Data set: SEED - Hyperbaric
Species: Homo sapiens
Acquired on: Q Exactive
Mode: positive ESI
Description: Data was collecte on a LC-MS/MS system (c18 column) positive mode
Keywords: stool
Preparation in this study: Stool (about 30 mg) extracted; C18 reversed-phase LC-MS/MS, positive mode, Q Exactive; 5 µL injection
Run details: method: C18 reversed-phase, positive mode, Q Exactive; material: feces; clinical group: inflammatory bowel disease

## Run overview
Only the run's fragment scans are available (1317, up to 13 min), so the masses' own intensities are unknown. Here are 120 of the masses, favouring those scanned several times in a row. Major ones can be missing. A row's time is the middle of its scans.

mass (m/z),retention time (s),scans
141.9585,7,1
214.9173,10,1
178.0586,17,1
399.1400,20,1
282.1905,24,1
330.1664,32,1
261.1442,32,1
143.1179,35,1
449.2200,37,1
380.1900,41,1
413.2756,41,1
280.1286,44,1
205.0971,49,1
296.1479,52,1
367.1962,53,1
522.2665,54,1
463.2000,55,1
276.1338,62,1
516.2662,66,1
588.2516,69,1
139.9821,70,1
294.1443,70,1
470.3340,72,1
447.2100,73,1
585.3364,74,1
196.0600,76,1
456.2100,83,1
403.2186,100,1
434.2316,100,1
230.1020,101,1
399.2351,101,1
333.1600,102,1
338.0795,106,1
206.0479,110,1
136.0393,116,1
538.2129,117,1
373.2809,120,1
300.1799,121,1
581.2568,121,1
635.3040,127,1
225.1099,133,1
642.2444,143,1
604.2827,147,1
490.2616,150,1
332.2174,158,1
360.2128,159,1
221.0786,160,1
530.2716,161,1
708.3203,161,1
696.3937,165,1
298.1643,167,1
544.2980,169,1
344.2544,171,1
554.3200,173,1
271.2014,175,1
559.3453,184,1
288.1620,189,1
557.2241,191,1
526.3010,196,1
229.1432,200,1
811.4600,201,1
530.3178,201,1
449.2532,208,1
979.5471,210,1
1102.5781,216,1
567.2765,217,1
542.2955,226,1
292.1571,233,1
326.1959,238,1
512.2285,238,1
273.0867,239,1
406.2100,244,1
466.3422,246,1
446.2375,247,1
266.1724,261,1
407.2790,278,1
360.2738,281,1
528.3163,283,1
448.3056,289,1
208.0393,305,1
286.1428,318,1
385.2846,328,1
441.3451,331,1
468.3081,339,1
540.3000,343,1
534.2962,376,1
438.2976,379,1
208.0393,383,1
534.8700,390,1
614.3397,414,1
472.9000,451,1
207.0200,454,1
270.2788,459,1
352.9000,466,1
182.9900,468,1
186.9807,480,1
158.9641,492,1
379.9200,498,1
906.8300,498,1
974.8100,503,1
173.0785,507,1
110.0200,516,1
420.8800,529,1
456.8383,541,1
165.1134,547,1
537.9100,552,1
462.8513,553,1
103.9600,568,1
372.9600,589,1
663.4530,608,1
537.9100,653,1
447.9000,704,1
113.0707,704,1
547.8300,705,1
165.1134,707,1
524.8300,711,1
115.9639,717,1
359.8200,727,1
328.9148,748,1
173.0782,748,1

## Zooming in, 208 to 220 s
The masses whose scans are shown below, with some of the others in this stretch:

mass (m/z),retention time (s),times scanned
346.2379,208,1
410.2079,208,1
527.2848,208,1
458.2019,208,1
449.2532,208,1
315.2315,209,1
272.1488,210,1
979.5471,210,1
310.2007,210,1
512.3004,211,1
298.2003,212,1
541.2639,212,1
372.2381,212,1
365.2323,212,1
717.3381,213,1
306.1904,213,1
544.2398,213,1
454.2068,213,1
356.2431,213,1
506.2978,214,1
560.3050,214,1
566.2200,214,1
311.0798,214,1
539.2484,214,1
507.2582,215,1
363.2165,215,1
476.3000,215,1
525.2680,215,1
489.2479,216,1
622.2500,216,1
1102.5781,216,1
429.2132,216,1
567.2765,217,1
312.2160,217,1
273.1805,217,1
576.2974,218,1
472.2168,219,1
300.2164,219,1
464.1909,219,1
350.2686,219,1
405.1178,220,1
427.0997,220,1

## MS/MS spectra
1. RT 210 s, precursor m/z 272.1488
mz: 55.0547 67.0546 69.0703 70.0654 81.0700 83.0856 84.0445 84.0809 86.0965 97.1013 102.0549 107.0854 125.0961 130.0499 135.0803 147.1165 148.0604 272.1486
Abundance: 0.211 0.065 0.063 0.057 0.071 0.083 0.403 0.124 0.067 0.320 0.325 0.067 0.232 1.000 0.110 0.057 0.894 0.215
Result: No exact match. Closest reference: 3-hydroxylauroyl glutamic acid, CCCCCCCCCC(O)CC(=O)NC(CCC(=O)O)C(=O)O ([M+H-H2O]+ 328.2118), shifted by -56.0626 (-C4H8). That gives C13H22NO5+. The link is tentative.
Peak assignments:
- 272.1486: C13H22NO5+ (precursor)
- 148.0604: C5H10NO4+ loss of C8H12O
- 130.0499: C5H8NO3+ loss of C8H14O2
- 125.0961: C8H13O+ loss of C5H9NO4
- 107.0854: C8H11+ loss of C5H11NO5
- 102.0549: C4H8NO2+ loss of C9H14O3
- 97.1013: C7H13+ loss of C6H9NO5
- 84.0445: C4H6NO+ loss of C9H16O4
- 83.0856: C6H11+ loss of C7H11NO5
- 81.0700: C6H9+ loss of C7H13NO5
- 69.0703: C5H9+
- 67.0546: C5H7+
- 55.0547: C4H7+

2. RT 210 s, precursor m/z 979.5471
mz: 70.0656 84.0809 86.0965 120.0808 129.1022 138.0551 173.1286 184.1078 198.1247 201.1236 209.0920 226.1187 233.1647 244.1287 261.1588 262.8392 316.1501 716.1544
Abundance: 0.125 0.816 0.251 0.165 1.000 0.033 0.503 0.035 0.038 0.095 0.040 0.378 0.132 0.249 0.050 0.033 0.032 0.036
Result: Small ions: 173.1286 C8H17N2O2+, 129.1022 C6H13N2O+, 120.0808 C8H10N+, 86.0965 C5H12N+, 84.0809 C5H10N+, 70.0656 C4H8N+. No confident formula. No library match.

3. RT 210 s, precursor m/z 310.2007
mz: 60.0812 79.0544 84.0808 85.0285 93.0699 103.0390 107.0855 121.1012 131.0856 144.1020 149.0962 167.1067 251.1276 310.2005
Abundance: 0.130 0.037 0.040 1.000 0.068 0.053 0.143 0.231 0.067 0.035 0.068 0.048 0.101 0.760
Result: Lipid: CAR 10:3 (C17H27NO4, [M+H]+).
Peak assignments:
- 310.2005: C17H28NO4+ (precursor)
- 251.1276: C14H19O4+ loss of C3H9N
- 167.1067: C10H15O2+ loss of C7H13NO2
- 149.0962: C10H13O+ loss of C7H15NO3
- 131.0856: C10H11+ loss of C7H17NO4
- 121.1012: C9H13+ loss of C8H15NO4
- 107.0855: C8H11+
- 103.0390: C4H7O3+
- 93.0699: C7H9+
- 85.0285: C4H5O2+
- 60.0812: C3H10N+

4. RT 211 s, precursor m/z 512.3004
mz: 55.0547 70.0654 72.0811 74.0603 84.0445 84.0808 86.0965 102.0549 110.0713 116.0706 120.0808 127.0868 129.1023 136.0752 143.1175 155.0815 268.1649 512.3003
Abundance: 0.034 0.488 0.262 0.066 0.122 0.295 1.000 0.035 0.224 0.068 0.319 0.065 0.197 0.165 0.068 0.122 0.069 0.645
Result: Small ions: 155.0815 C7H11N2O2+, 129.1023 C6H13N2O+, 127.0868 C6H11N2O+, 120.0808 C8H10N+, 116.0706 C5H10NO2+, 110.0713 C5H8N3+, 86.0965 C5H12N+, 84.0808 C5H10N+, 84.0445 C4H6NO+, 74.0603 C3H8NO+, 72.0811 C4H10N+, 70.0654 C4H8N+. No confident formula. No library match.

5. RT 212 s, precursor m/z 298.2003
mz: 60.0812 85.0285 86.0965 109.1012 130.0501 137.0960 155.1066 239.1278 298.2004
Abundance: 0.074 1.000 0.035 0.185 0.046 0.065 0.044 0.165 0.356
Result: Level 3: CAR 9:2 | C16H27NO4 | [M+H]+.
Peak assignments:
- 298.2004: C16H28NO4+ (precursor)
- 239.1278: C13H19O4+ loss of C3H9N
- 155.1066: C9H15O2+ loss of C7H13NO2
- 137.0960: C9H13O+ loss of C7H15NO3
- 130.0501: C5H8NO3+ loss of C11H20O
- 109.1012: C8H13+ loss of C8H15NO4
- 85.0285: C4H5O2+
- 60.0812: C3H10N+

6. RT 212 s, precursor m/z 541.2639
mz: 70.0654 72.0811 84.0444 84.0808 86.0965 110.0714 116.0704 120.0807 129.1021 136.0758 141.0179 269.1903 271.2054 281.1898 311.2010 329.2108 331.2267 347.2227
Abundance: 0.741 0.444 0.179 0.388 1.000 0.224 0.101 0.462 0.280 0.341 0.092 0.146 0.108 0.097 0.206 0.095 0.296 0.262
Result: Small ions: 136.0758 C8H10NO+, 129.1021 C6H13N2O+, 120.0807 C8H10N+, 116.0704 C5H10NO2+, 110.0714 C5H8N3+, 86.0965 C5H12N+, 84.0808 C5H10N+, 84.0444 C4H6NO+, 72.0811 C4H10N+, 70.0654 C4H8N+. No confident formula. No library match.

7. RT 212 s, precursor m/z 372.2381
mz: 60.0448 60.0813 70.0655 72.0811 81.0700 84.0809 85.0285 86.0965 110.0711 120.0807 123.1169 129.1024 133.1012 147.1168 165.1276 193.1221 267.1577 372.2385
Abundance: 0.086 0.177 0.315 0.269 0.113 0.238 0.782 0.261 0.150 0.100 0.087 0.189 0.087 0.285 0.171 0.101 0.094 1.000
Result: Level 3: CAR 12:2;O2 | C19H33NO6 | [M+H]+.
Peak assignments:
- 372.2385: C19H34NO6+ (precursor)
- 193.1221: C12H17O2+ loss of C7H17NO4
- 165.1276: C11H17O+
- 147.1168: C11H15+
- 133.1012: C10H13+
- 123.1169: C9H15+
- 120.0807: C8H10N+
- 86.0965: C5H12N+
- 85.0285: C4H5O2+
- 84.0809: C5H10N+
- 81.0700: C6H9+
- 72.0811: C4H10N+
- 70.0655: C4H8N+
- 60.0813: C3H10N+
- 60.0448: C2H6NO+

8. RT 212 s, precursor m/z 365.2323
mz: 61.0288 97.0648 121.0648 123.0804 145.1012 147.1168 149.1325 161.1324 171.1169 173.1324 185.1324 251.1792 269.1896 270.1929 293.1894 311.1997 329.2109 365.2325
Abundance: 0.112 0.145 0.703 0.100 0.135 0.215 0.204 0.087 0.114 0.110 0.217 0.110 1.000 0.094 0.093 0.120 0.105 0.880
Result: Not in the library, but it fragments like Hydrocortisone (CC12CCC(=O)C=C1CCC1C2C(O)CC2(C)C1CCC2(O)C(=O)CO) offset by +2.0157 = +H2. Formula C21H32O5, [M+H]+. The link is tentative.
Peak assignments:
- 365.2325: C21H33O5+ (precursor)
- 311.1997: C21H27O2+ loss of 3 H2O
- 269.1896: C19H25O+
- 185.1324: C14H17+ loss of C7H16O5
- 173.1324: C13H17+ loss of C8H16O5
- 171.1169: C13H15+ loss of C8H18O5
- 161.1324: C12H17+
- 149.1325: C11H17+
- 147.1168: C11H15+
- 145.1012: C11H13+
- 123.0804: C8H11O+
- 121.0648: C8H9O+
- 97.0648: C6H9O+

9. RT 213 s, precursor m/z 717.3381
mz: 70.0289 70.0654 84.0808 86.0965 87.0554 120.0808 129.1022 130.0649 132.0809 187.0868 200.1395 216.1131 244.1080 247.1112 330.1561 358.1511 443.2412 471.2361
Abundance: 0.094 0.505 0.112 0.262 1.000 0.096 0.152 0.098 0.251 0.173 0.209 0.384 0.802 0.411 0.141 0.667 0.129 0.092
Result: Small ions: 132.0809 C9H10N+, 130.0649 C9H8N+, 129.1022 C6H13N2O+, 120.0808 C8H10N+, 87.0554 C3H7N2O+, 86.0965 C5H12N+, 84.0808 C5H10N+, 70.0654 C4H8N+, 70.0289 C3H4NO+. No confident formula. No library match.

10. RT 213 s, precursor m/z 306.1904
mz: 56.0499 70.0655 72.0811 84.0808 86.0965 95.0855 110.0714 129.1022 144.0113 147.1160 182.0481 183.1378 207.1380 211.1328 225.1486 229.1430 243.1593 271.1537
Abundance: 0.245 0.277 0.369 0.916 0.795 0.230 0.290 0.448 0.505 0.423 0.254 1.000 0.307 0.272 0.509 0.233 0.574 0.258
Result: Ion formula probably C14H28NO6+. Confidence 0.55.
Peak assignments:
- 271.1537: C14H23O5+ loss of H2O + NH3
- 243.1593: C13H23O4+ loss of CH5NO2
- 229.1430: C12H21O4+ loss of C2H7NO2
- 225.1486: C13H21O3+
- 211.1328: C12H19O3+
- 207.1380: C13H19O2+
- 183.1378: C11H19O2+ loss of C3H9NO4
- 147.1160: C11H15+
- 95.0855: C7H11+
- 86.0965: C5H12N+
- 84.0808: C5H10N+
- 72.0811: C4H10N+
- 70.0655: C4H8N+
- 56.0499: C3H6N+

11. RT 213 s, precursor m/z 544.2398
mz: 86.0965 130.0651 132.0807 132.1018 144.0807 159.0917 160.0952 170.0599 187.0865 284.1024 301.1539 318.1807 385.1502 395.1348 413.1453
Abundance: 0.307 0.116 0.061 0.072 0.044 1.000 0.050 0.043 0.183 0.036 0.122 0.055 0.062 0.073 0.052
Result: C26H34N5O8+; most likely C26H33N5O8 as [M+H]+. No structure assigned. Confidence 0.98.
Peak assignments:
- 413.1453: C20H21N4O6+ loss of C6H13NO2
- 395.1348: C20H19N4O5+ loss of C6H15NO3
- 385.1502: C19H21N4O5+ loss of C7H13NO3
- 318.1807: C17H24N3O3+
- 301.1539: C17H21N2O3+
- 187.0865: C11H11N2O+
- 170.0599: C11H8NO+
- 159.0917: C10H11N2+
- 144.0807: C10H10N+
- 132.1018: C6H14NO2+
- 132.0807: C9H10N+
- 130.0651: C9H8N+
- 86.0965: C5H12N+

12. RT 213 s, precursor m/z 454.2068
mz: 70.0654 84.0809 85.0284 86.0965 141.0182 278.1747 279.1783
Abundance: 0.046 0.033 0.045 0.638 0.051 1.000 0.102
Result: C22H32NO9+; most likely C22H31NO9 as [M+H]+. No structure assigned. Confidence 0.97.
Candidates for C22H31NO9 [M+H]+, with the chance of each:
- O=C(O)C1OC(Oc2cc(CCCCC(=O)N3CCCCC3)ccc2O)C(O)C(O)C1O (in silico): 12%
- O=C(O)C1OC(Oc2ccc(CCCCC(=O)N3CCCCC3)cc2O)C(O)C(O)C1O (in silico): 10%
- other: 78%
Peak assignments:
- 278.1747: C16H24NO3+ loss of C6H8O6
- 141.0182: C6H5O4+
- 86.0965: C5H12N+
- 85.0284: C4H5O2+
- 70.0654: C4H8N+

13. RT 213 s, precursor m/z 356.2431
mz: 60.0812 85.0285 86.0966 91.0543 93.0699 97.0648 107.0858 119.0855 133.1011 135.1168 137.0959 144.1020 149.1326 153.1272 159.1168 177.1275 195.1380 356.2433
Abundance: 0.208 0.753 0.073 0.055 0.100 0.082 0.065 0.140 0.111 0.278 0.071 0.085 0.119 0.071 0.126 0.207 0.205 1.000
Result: CAR 12:2;O, C19H33NO5, [M+H]+; acylcarnitine by its class-specific fragments.
Peak assignments:
- 356.2433: C19H34NO5+ (precursor)
- 195.1380: C12H19O2+ loss of C7H15NO3
- 177.1275: C12H17O+ loss of C7H17NO4
- 159.1168: C12H15+
- 153.1272: C10H17O+
- 149.1326: C11H17+
- 144.1020: C7H14NO2+
- 137.0959: C9H13O+
- 135.1168: C10H15+
- 133.1011: C10H13+
- 119.0855: C9H11+
- 107.0858: C8H11+
- 97.0648: C6H9O+
- 93.0699: C7H9+
- 91.0543: C7H7+
- 86.0966: C5H12N+
- 85.0285: C4H5O2+
- 60.0812: C3H10N+

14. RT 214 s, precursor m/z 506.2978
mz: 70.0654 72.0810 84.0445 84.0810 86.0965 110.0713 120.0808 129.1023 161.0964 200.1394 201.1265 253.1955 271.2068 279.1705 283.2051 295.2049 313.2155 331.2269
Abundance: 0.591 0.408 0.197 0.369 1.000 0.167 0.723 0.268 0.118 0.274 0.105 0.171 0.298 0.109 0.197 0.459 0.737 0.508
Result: C25H40N5O6+; most likely C25H39N5O6 as [M+H]+. No structure assigned. A better scan would help confirm this. Confidence 0.89.
Peak assignments:
- 331.2269: C21H31O3+ loss of C4H9N5O3
- 313.2155: C21H29O2+ loss of C4H11N5O4
- 295.2049: C21H27O+
- 283.2051: C20H27O+
- 279.1705: C15H23N2O3+
- 253.1955: C19H25+
- 201.1265: C14H17O+
- 200.1394: C9H18N3O2+
- 161.0964: C11H13O+
- 129.1023: C6H13N2O+
- 120.0808: C8H10N+
- 110.0713: C5H8N3+
- 86.0965: C5H12N+
- 84.0810: C5H10N+
- 84.0445: C4H6NO+
- 72.0810: C4H10N+
- 70.0654: C4H8N+

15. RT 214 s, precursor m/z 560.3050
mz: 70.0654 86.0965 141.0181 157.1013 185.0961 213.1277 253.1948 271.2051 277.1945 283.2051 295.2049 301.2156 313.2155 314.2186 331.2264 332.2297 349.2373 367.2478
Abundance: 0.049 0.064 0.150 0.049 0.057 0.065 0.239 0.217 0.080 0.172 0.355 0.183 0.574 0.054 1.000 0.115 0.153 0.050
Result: C27H46NO11+; most likely C27H42O11 as [M+NH4]+. No structure assigned. Confidence 0.92.
Candidates for C27H42O11 [M+NH4]+, with the chance of each:
- CC12CCC(OC3OC(C(=O)O)C(O)C(O)C3O)CC1CCC1C2C(O)CC2(C)C1CCC2(O)C(=O)CO: 12%
- Cortolone-3-glucuronide, CC12CC(OC3OC(C(=O)O)C(O)C(O)C3O)CCC1CCC1C2C(=O)CC2(C)C1CCC2(O)C(O)CO: 9%
- other: 79%
Peak assignments:
- 367.2478: C21H35O5+ loss of C6H11NO6
- 349.2373: C21H33O4+
- 331.2264: C21H31O3+
- 301.2156: C20H29O2+
- 295.2049: C21H27O+
- 283.2051: C20H27O+
- 277.1945: C21H25+
- 271.2051: C19H27O+
- 253.1948: C19H25+
- 213.1277: C15H17O+
- 185.0961: C13H13O+
- 157.1013: C12H13+
- 141.0181: C6H5O4+

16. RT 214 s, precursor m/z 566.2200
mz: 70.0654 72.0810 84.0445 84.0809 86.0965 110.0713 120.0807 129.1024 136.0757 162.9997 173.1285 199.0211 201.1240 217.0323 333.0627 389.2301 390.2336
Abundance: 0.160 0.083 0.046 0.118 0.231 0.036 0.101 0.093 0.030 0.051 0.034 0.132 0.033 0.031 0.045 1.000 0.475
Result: Elutes with scan 11, and the two masses fit one molecule, C26H33N5O8, as [M+H]+ there and [M+Na]+ here. So this ion is probably C26H33N5NaO8+.
Peak assignments:
- 389.2301: C22H30N4NaO+ loss of C4H3NO7
- 199.0211: C6H8NaO6+
- 162.9997: C6H4NaO4+
- 129.1024: C6H13N2O+
- 120.0807: C8H10N+
- 86.0965: C5H12N+
- 84.0809: C5H10N+
- 84.0445: C4H6NO+
- 72.0810: C4H10N+
- 70.0654: C4H8N+

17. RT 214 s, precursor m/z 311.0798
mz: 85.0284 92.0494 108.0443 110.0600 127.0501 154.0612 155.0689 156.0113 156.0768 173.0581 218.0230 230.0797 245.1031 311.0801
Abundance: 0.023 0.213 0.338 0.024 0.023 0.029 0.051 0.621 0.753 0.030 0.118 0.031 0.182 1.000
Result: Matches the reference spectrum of Sulfadimethoxine. Formula C12H14N4O4S, ion [M+H]+, structure n1c(OC)cc(NS(=O)(=O)c2ccc(N)cc2)nc1OC. The spectrum does not separate it from Sulfadoxine (COc1ncnc(NS(=O)(=O)c2ccc(N)cc2)c1OC).
Peak assignments:
- 311.0801: C12H15N4O4S+ (precursor)
- 245.1031: C12H13N4O2+ loss of H2O2S
- 218.0230: C6H8N3O4S+ loss of C6H7N
- 156.0768: C6H10N3O2+ loss of C6H5NO2S
- 156.0113: C6H6NO2S+ loss of C6H9N3O2
- 154.0612: C6H8N3O2+ loss of C6H7NO2S
- 127.0501: C5H7N2O2+ loss of C7H8N2O2S
- 110.0600: C6H8NO+
- 108.0443: C6H6NO+
- 92.0494: C6H6N+

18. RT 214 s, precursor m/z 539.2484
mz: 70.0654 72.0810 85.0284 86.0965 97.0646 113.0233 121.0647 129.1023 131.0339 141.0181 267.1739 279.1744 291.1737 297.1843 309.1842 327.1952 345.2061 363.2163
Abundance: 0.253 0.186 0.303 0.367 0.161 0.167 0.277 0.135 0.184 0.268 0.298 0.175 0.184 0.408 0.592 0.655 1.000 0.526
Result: Precursor loses C6H8O6 to 363.2163. Small ions: 131.0339 C5H7O4+, 129.1023 C6H13N2O+, 121.0647 C8H9O+, 113.0233 C5H5O3+, 97.0646 C6H9O+, 86.0965 C5H12N+, 85.0284 C4H5O2+, 72.0810 C4H10N+, 70.0654 C4H8N+. No confident formula. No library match.

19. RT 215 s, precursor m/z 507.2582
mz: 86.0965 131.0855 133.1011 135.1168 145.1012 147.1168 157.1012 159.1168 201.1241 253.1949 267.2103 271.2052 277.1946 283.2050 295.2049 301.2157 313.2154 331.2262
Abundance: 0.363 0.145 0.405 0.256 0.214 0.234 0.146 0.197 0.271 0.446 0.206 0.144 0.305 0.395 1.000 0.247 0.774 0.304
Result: Comes out with scan 15, and the two masses fit one molecule, C27H42O11, as [M+NH4]+ there and [M+H-2H2O]+ here. From this scan alone: Precursor loses C6H8O6 to 331.2262. Small ions: 159.1168 C12H15+, 157.1012 C12H13+, 147.1168 C11H15+, 145.1012 C11H13+, 135.1168 C10H15+, 133.1011 C10H13+, 131.0855 C10H11+, 86.0965 C5H12N+. No confident formula. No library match.

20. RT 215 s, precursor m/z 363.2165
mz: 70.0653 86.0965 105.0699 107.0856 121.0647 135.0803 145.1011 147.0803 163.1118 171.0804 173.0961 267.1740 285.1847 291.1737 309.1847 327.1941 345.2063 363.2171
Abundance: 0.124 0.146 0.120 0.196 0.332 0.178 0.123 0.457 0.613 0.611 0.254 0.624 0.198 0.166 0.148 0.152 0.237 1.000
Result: Precursor loses H2O to 345.2063, 3 H2O to 309.1847. Small ions: 163.1118 C11H15O+, 145.1011 C11H13+, 135.0803 C9H11O+, 121.0647 C8H9O+, 107.0856 C8H11+, 105.0699 C8H9+, 86.0965 C5H12N+, 70.0653 C4H8N+. No confident formula. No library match.

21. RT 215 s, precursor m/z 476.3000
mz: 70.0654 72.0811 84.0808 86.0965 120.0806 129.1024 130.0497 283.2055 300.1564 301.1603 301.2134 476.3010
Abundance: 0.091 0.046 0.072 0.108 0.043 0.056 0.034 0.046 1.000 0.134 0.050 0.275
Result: Small ions: 129.1024 C6H13N2O+, 86.0965 C5H12N+, 84.0808 C5H10N+, 70.0654 C4H8N+. No confident formula. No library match.

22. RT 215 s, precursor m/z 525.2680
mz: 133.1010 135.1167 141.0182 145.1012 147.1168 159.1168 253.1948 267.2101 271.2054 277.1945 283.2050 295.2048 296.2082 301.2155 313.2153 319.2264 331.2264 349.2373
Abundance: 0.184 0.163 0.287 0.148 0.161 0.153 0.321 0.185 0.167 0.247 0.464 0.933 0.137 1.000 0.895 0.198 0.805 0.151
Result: Elutes with scan 15, and together they fit one molecule, C27H42O11, as [M+NH4]+ there and [M+H-H2O]+ here. Going by this scan only: Precursor loses C6H8O6 to 349.2373. Small ions: 159.1168 C12H15+, 147.1168 C11H15+, 145.1012 C11H13+, 141.0182 C6H5O4+, 135.1167 C10H15+, 133.1010 C10H13+. No confident formula. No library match.

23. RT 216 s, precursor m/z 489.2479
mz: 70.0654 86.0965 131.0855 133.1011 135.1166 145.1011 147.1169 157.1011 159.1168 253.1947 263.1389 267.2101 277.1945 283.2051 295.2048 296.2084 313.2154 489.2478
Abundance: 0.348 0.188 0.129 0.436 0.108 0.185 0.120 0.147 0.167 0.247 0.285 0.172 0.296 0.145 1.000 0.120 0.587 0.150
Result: Precursor loses C6H8O6 to 313.2154. Small ions: 159.1168 C12H15+, 157.1011 C12H13+, 147.1169 C11H15+, 145.1011 C11H13+, 135.1166 C10H15+, 133.1011 C10H13+, 131.0855 C10H11+, 86.0965 C5H12N+, 70.0654 C4H8N+. No confident formula. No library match.

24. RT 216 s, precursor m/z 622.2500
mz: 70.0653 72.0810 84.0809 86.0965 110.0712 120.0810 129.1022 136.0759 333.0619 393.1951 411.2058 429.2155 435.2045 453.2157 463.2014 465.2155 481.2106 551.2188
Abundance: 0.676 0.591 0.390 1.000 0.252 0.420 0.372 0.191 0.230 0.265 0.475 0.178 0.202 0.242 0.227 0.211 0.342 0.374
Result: Small ions: 136.0759 C8H10NO+, 129.1022 C6H13N2O+, 120.0810 C8H10N+, 110.0712 C5H8N3+, 86.0965 C5H12N+, 84.0809 C5H10N+, 72.0810 C4H10N+, 70.0653 C4H8N+. No confident formula. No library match.

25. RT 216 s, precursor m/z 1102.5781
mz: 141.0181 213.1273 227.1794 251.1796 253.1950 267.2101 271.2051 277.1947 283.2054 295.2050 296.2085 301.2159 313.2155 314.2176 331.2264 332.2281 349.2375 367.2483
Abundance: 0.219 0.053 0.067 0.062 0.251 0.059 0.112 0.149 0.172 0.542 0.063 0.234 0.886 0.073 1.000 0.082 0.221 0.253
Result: Elutes with scan 15, and together they fit one molecule, C27H42O11, as [M+NH4]+ there and [2M+NH4]+ here. So this ion is probably C54H88NO22+.
Peak assignments:
- 367.2483: C21H35O5+
- 349.2375: C21H33O4+
- 331.2264: C21H31O3+
- 313.2155: C21H29O2+
- 301.2159: C20H29O2+
- 295.2050: C21H27O+
- 283.2054: C20H27O+
- 277.1947: C21H25+
- 271.2051: C19H27O+
- 267.2101: C20H27+
- 253.1950: C19H25+
- 251.1796: C19H23+
- 227.1794: C17H23+
- 213.1273: C15H17O+
- 141.0181: C6H5O4+

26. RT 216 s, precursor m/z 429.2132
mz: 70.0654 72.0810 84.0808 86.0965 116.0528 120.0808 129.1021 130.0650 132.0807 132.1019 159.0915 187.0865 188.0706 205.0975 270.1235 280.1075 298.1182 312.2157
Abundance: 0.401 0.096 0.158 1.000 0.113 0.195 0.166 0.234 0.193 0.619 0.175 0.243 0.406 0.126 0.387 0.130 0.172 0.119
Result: C22H29N4O5+; most likely C22H28N4O5 as [M+H]+. No structure assigned. Confidence 0.92.
Candidates for C22H28N4O5 [M+H]+, with the chance of each:
- CC(C)CC(NC(=O)C(Cc1c[nH]c2ccccc12)NC(=O)C1CCC(=O)N1)C(=O)O (in silico): 8%
- CCC(C)C(NC(=O)C(Cc1c[nH]c2ccccc12)NC(=O)C1CCC(=O)N1)C(=O)O (in silico): 6%
- other: 86%
Peak assignments:
- 298.1182: C16H16N3O3+ loss of C6H13NO2
- 280.1075: C16H14N3O2+ loss of C6H15NO3
- 270.1235: C15H16N3O2+ loss of C7H13NO3
- 205.0975: C11H13N2O2+
- 188.0706: C11H10NO2+
- 187.0865: C11H11N2O+
- 159.0915: C10H11N2+
- 132.1019: C6H14NO2+
- 132.0807: C9H10N+
- 130.0650: C9H8N+
- 129.1021: C6H13N2O+
- 120.0808: C8H10N+
- 86.0965: C5H12N+
- 84.0808: C5H10N+
- 72.0810: C4H10N+
- 70.0654: C4H8N+

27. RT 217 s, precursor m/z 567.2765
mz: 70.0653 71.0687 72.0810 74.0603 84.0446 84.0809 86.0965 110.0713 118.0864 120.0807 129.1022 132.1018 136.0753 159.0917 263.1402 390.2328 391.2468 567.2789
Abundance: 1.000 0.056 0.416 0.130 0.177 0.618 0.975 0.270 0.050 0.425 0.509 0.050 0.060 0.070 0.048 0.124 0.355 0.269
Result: Small ions: 159.0917 C10H11N2+, 129.1022 C6H13N2O+, 120.0807 C8H10N+, 110.0713 C5H8N3+, 86.0965 C5H12N+, 84.0809 C5H10N+, 84.0446 C4H6NO+, 74.0603 C3H8NO+, 72.0810 C4H10N+, 70.0653 C4H8N+. No confident formula. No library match.

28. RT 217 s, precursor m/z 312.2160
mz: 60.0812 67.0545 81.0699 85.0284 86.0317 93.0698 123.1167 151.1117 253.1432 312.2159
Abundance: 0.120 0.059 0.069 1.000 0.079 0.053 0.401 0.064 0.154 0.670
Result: CAR 10:2, C17H29NO4, [M+H]+; acylcarnitine by its class-specific fragments. The chain is known only by its carbons and double bonds.
Peak assignments:
- 312.2159: C17H30NO4+ (precursor)
- 253.1432: C14H21O4+ loss of C3H9N
- 151.1117: C10H15O+ loss of C7H15NO3
- 123.1167: C9H15+ loss of C8H15NO4
- 93.0698: C7H9+
- 85.0284: C4H5O2+
- 81.0699: C6H9+
- 67.0545: C5H7+
- 60.0812: C3H10N+

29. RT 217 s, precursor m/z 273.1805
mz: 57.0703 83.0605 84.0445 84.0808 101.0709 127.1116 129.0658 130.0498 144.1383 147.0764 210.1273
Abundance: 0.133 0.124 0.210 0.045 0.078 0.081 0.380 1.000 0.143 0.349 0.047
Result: C13H24N2O4, [M+H]+, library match (level 2). SMILES CCCCCCCC(=O)NC(CCC(N)=O)C(=O)O.
Peak assignments:
- 147.0764: C5H11N2O3+ (piece *NC(CCC(N)=O)C(=O)O)
- 144.1383: C8H18NO+ (piece *NC(=O)CCCCCCC)
- 130.0498: C5H8NO3+ (piece *C(CCC(N)=O)C(=O)O)
- 129.0658: C5H9N2O2+ loss of C8H16O2
- 127.1116: C8H15O+ (piece *C(=O)CCCCCCC)
- 101.0709: C4H9N2O+ loss of C9H16O3
- 84.0445: C4H6NO+ loss of C9H19NO3
- 83.0605: C4H7N2+ loss of C9H18O4
- 57.0703: C4H9+ (piece *CCCC)

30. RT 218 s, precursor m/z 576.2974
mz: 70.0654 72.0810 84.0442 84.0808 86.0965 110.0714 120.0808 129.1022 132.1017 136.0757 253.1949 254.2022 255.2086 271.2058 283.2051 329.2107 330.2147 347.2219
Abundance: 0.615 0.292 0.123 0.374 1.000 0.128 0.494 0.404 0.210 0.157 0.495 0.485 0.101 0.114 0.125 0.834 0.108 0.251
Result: Small ions: 136.0757 C8H10NO+, 132.1017 C6H14NO2+, 129.1022 C6H13N2O+, 120.0808 C8H10N+, 110.0714 C5H8N3+, 86.0965 C5H12N+, 84.0808 C5H10N+, 84.0442 C4H6NO+, 72.0810 C4H10N+, 70.0654 C4H8N+. No confident formula. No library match.

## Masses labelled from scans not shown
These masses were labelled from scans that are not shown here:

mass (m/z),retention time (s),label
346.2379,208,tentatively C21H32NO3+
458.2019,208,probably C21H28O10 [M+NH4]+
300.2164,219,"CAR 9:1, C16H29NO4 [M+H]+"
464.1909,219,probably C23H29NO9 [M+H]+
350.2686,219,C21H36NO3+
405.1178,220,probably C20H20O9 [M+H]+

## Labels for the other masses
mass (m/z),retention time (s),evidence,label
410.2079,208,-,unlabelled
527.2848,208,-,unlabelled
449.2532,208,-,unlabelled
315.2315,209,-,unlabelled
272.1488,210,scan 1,C13H22NO5+
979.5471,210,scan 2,unlabelled
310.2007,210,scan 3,"CAR 10:3, C17H27NO4 [M+H]+"
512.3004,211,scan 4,unlabelled
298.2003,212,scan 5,"CAR 9:2, C16H27NO4 [M+H]+"
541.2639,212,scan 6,unlabelled
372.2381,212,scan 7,"CAR 12:2;O2, C19H33NO6 [M+H]+"
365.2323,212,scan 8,probably C21H32O5 [M+H]+
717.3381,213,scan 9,unlabelled
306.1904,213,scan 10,tentatively C14H28NO6+
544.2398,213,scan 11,probably C26H33N5O8 [M+H]+
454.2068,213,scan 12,probably C22H31NO9 [M+H]+
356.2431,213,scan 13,"CAR 12:2;O, C19H33NO5 [M+H]+"
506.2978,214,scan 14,probably C25H39N5O6 [M+H]+
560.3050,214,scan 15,probably C27H42O11 [M+NH4]+
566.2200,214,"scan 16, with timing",probably [M+Na]+ of the molecule that gives 544.2398 (C26H33N5O8)
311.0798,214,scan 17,"putatively Sulfadimethoxine or an isomer, C12H14N4O4S [M+H]+, often an added standard"
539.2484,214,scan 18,unlabelled
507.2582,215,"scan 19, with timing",probably [M+H-2H2O]+ of the molecule that gives 560.3050 (C27H42O11)
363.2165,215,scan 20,unlabelled
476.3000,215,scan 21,unlabelled
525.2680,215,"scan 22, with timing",probably [M+H-H2O]+ of the molecule that gives 560.3050 (C27H42O11)
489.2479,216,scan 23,unlabelled
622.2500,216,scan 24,unlabelled
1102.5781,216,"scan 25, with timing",probably [2M+NH4]+ of the molecule that gives 560.3050 (C27H42O11)
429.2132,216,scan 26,probably C22H28N4O5 [M+H]+
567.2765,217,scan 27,unlabelled
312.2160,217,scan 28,"CAR 10:2, C17H29NO4 [M+H]+"
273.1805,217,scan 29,"putatively CCCCCCCC(=O)NC(CCC(N)=O)C(=O)O, C13H24N2O4 [M+H]+"
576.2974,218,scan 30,unlabelled
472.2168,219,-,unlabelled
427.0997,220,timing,probably [M+Na]+ of the molecule that gives 405.1178 (C20H20O9)

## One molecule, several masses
- At 213 s, 2 masses probably come from one molecule, C26H33N5O8: 544.2398 [M+H]+ and 566.2200 [M+Na]+.
- At 214 s, 4 masses probably come from one molecule, C27H42O11: 560.3050 [M+NH4]+, 525.2680 [M+H-H2O]+, 507.2582 [M+H-2H2O]+ and 1102.5781 [2M+NH4]+.
- At 220 s, 2 masses probably come from one molecule, C20H20O9: 405.1178 [M+H]+ and 427.0997 [M+Na]+.